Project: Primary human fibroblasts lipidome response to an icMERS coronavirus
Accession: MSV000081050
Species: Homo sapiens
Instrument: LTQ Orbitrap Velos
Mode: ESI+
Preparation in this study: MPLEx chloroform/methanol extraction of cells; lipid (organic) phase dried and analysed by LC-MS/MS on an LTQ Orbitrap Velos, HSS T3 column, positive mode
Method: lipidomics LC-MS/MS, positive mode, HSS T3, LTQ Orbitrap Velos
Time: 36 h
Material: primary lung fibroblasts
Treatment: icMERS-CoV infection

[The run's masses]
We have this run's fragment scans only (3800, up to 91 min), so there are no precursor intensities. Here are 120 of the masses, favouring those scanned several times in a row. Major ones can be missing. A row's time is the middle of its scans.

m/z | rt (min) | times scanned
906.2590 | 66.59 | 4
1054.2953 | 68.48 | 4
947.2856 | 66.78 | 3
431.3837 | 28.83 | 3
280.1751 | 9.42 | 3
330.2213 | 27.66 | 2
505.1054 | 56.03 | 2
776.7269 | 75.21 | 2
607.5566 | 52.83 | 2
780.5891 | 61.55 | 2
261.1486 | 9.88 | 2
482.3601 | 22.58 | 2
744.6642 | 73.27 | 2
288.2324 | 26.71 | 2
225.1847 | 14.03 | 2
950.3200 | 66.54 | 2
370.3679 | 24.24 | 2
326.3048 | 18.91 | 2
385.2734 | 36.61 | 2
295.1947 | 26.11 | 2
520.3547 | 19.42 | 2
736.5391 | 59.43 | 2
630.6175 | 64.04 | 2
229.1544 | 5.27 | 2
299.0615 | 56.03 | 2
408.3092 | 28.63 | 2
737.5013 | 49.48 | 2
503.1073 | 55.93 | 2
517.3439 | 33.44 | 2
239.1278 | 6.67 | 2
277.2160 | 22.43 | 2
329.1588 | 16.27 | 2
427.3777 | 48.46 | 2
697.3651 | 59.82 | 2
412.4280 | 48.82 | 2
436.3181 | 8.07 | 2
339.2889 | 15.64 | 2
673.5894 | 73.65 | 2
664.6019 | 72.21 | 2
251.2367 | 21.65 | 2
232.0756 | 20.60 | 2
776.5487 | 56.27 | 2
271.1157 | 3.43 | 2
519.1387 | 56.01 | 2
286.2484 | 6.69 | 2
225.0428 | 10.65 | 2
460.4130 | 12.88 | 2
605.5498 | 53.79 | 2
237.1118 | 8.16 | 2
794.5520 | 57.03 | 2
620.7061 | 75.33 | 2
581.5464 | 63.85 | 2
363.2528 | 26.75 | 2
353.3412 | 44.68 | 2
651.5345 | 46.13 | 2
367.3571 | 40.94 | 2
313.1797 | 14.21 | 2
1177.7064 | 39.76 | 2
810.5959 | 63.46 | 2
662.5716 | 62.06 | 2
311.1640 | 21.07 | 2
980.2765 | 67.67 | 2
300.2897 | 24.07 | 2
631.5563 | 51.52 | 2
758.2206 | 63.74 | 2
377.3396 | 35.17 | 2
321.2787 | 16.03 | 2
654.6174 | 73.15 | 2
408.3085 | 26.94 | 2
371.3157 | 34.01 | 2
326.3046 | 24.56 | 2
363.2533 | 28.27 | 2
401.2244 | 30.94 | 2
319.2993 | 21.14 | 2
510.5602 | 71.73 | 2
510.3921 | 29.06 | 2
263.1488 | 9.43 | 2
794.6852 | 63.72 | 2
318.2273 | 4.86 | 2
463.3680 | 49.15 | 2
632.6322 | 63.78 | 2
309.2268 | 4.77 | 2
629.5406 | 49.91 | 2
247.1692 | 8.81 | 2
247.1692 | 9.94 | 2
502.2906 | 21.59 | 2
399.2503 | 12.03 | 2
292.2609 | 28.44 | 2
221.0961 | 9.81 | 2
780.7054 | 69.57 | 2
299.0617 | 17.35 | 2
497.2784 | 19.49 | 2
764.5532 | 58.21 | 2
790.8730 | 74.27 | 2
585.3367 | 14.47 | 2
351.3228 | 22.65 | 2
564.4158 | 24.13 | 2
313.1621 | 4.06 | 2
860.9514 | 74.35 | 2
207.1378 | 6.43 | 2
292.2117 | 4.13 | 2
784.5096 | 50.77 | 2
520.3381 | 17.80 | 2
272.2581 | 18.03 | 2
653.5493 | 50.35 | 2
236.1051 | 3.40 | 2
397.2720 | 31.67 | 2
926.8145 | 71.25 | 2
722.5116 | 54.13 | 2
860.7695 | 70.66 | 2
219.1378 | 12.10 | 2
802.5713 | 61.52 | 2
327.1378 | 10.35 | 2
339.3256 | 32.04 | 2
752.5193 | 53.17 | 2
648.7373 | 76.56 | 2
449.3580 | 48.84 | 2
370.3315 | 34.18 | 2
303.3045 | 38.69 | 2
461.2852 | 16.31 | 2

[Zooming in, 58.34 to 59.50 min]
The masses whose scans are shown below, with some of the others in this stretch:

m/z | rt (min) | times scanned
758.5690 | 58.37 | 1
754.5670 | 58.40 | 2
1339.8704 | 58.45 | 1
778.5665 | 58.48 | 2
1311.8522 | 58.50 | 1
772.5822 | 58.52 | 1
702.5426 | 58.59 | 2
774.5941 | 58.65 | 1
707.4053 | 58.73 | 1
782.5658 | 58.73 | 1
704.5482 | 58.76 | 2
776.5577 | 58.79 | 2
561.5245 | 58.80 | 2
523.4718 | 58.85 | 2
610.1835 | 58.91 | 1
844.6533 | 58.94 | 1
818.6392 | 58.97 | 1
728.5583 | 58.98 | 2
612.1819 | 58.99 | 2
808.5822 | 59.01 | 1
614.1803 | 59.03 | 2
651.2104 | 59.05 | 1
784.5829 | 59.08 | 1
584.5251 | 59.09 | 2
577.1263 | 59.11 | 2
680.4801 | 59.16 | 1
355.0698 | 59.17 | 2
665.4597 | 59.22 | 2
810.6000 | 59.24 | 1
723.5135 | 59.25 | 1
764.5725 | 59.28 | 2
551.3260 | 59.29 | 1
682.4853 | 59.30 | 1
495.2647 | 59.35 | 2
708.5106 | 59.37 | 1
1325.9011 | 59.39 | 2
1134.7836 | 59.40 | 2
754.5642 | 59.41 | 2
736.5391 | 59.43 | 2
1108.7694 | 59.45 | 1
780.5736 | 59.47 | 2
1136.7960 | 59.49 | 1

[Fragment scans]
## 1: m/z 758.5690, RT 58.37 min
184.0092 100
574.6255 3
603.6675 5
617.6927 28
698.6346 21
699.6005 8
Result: Ion formula probably C42H81NO8P+. A better scan would help confirm this.

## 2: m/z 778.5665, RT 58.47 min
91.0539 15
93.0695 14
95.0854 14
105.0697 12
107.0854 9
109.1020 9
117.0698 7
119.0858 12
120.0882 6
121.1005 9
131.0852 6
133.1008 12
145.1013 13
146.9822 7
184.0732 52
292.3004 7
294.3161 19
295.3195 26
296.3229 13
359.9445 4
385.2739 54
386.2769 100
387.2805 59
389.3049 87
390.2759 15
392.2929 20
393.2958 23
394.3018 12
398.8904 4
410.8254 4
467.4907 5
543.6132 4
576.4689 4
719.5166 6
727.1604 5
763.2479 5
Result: Low-mass fragments fit 145.1013 C11H13+, 133.1008 C10H13+, 131.0852 C10H11+, 121.1005 C9H13+, 119.0858 C9H11+, 117.0698 C9H9+, 107.0854 C8H11+, 105.0697 C8H9+, 95.0854 C7H11+, 93.0695 C7H9+, 91.0539 C7H7+.

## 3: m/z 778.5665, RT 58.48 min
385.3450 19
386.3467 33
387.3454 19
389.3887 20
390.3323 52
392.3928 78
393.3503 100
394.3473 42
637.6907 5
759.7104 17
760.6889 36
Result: Ion formula probably C45H79NO7P+. The selected precursor is its M+2 isotope peak.

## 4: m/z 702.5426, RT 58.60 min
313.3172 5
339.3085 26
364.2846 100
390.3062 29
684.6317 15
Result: Ion formula probably C39H77NO7P+. A better scan would help confirm this.
Peaks: 364.2846 C22H38NO3+

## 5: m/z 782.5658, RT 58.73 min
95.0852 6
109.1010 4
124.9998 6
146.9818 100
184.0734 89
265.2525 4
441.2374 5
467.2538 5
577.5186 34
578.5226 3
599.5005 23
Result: The ion is C42H82NNaO8P+. Likely class: Glycerophospholipids.
Peaks: 95.0852 C7H11+; 109.1010 C8H13+; 146.9818 C2H5NaO4P+; 441.2374 C21H39NaO6P+; 467.2538 C23H41NaO6P+; 577.5186 C37H69O4+

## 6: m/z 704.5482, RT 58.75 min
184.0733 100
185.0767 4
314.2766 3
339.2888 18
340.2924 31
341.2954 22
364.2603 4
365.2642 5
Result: A weak lead: PE O-34:2, C39H76NO7P, [M+H]+. The selected precursor is its M+2 isotope peak.

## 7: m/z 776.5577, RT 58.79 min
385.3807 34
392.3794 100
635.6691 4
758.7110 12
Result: The ion is C45H79NO7P+. A better scan would help confirm this. Some main peaks are unassigned, so the spectrum may be mixed.

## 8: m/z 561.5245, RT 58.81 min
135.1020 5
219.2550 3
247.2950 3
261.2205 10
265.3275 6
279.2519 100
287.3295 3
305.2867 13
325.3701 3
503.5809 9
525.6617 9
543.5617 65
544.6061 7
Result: Ion formula probably C37H69O3+. A better scan would help confirm this. Some main peaks are unassigned, so the spectrum may be mixed.

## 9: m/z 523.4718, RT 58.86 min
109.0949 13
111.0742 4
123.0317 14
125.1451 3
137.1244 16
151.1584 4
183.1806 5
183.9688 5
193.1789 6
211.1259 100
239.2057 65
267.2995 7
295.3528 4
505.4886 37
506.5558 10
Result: The ion is C33H63O4+. A better scan would help confirm this.

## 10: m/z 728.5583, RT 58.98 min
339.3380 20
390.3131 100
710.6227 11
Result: Likely formula C41H78NO7P ([M+H]+, ion C41H79NO7P+). Likely class: Glycerophospholipids. A better scan would help confirm this.
Peaks: 390.3131 C21H45NO3P+

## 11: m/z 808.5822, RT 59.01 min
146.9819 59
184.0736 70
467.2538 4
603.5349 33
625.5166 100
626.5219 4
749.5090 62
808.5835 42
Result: A weak lead: PC 36:2, C44H84NO8P, [M+Na]+. A better scan would help confirm this.
Peaks: 146.9819 C2H5NaO4P+; 603.5349 C39H71O4+; 749.5090 C41H75NaO8P+ loss of C3H9N; 808.5835 precursor

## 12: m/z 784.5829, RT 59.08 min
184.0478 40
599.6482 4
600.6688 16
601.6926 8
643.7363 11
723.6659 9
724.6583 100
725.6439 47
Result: Ion formula probably C44H83NO8P+. A better scan would help confirm this. Some main peaks are unassigned, so the spectrum may be mixed.

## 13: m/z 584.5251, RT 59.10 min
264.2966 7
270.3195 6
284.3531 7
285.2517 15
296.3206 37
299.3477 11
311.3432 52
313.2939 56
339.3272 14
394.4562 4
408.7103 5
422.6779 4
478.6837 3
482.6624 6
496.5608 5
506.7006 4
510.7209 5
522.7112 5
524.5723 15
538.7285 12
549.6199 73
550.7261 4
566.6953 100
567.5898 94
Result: The ion is C35H70NO5+. A better scan would help confirm this. Some main peaks are unassigned, so the spectrum may be mixed.

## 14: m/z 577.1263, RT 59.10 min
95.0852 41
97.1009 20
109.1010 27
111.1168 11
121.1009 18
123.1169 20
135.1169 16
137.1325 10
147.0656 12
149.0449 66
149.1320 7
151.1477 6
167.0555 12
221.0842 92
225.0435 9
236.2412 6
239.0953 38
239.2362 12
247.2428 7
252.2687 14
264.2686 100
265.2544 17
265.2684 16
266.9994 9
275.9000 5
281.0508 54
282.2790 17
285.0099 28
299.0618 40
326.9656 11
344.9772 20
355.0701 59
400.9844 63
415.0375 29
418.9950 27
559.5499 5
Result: Low-mass fragments fit 151.1477 C11H19+, 149.1320 C11H17+, 137.1325 C10H17+, 135.1169 C10H15+, 123.1169 C9H15+, 121.1009 C9H13+, 111.1168 C8H15+, 109.1010 C8H13+, 97.1009 C7H13+, 95.0852 C7H11+.

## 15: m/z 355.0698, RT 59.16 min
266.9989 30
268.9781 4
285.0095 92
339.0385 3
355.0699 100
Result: Likely siloxane background ion.

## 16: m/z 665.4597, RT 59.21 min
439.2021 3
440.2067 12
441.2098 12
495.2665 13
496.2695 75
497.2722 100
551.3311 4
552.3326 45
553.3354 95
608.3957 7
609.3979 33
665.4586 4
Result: Ion formula probably C42H64O4P+. The selected precursor is its M+2 isotope peak.

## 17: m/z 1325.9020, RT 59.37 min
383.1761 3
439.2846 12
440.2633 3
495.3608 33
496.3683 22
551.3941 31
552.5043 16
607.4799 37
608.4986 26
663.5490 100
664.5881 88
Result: Ion formula probably C84H127O8P2+. Another ion of the same compound would help confirm this. Some main peaks are unassigned, so the spectrum may be mixed.

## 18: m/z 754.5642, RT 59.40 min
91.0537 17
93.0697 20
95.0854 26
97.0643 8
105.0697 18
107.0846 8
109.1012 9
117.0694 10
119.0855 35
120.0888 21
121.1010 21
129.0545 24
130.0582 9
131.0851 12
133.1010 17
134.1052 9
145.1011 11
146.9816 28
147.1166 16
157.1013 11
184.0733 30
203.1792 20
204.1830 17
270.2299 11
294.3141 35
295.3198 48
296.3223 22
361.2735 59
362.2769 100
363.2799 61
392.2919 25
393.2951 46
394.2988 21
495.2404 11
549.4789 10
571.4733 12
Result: Low-mass fragments fit 157.1013 C12H13+, 147.1166 C11H15+, 145.1011 C11H13+, 133.1010 C10H13+, 131.0851 C10H11+, 129.0545 C6H9O3+, 121.1010 C9H13+, 119.0855 C9H11+, 117.0694 C9H9+, 109.1012 C8H13+, 105.0697 C8H9+, 97.0643 C6H9O+, 95.0854 C7H11+, 93.0697 C7H9+, 91.0537 C7H7+. Often a marker: 91.0537 (benzyl or tropylium); isomers are possible.

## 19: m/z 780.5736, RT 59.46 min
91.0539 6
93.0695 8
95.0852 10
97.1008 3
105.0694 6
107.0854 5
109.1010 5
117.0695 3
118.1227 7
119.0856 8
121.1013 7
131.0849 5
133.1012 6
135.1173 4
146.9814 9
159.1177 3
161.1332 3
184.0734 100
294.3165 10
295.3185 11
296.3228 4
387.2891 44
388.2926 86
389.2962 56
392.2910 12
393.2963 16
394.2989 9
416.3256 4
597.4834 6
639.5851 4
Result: Low-mass fragments fit 133.1012 C10H13+, 131.0849 C10H11+, 121.1013 C9H13+, 119.0856 C9H11+, 118.1227 C6H16NO+, 105.0694 C8H9+, 95.0852 C7H11+, 93.0695 C7H9+, 91.0539 C7H7+.

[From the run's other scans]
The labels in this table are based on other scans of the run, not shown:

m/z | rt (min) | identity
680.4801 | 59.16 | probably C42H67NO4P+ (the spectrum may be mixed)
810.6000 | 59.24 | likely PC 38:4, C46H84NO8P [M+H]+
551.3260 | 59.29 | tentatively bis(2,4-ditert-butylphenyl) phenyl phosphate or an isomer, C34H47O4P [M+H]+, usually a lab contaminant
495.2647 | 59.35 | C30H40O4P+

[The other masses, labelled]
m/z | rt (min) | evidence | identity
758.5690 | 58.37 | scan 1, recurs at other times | tentatively C42H81NO8P+ (perhaps background, or a peak's tail)
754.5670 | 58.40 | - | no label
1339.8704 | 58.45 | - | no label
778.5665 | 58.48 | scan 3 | perhaps an isotope peak of C45H79NO7P+
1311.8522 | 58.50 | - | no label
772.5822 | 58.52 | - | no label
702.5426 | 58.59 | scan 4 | tentatively C39H77NO7P+
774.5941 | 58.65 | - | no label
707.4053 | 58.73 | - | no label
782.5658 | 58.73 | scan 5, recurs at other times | C42H82NNaO8P+ (perhaps background, or a peak's tail)
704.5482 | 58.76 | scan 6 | perhaps an isotope peak of C39H77NO7P+
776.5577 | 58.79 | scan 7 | probably C45H79NO7P+ (the spectrum may be mixed)
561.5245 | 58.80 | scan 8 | tentatively C37H69O3+ (the spectrum may be mixed)
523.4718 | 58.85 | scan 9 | probably C33H63O4+
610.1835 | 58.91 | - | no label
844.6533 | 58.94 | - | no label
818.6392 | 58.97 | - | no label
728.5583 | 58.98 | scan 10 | probably C41H78NO7P [M+H]+
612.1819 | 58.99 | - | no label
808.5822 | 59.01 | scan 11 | tentatively PC 36:2, C44H84NO8P [M+Na]+
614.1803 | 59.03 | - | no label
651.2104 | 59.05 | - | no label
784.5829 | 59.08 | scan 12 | tentatively C44H83NO8P+ (the spectrum may be mixed)
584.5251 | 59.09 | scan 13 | probably C35H70NO5+ (the spectrum may be mixed)
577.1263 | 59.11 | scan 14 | no label
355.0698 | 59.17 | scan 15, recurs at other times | probably a siloxane background ion (perhaps background, or a peak's tail)
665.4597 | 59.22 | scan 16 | perhaps an isotope peak of C42H64O4P+
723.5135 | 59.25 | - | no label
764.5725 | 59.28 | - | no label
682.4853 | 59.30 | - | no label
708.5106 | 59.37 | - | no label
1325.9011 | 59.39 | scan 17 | tentatively C84H127O8P2+ (the spectrum may be mixed)
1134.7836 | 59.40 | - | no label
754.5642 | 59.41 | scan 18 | no label
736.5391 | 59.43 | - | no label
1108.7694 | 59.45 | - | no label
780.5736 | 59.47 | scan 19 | no label
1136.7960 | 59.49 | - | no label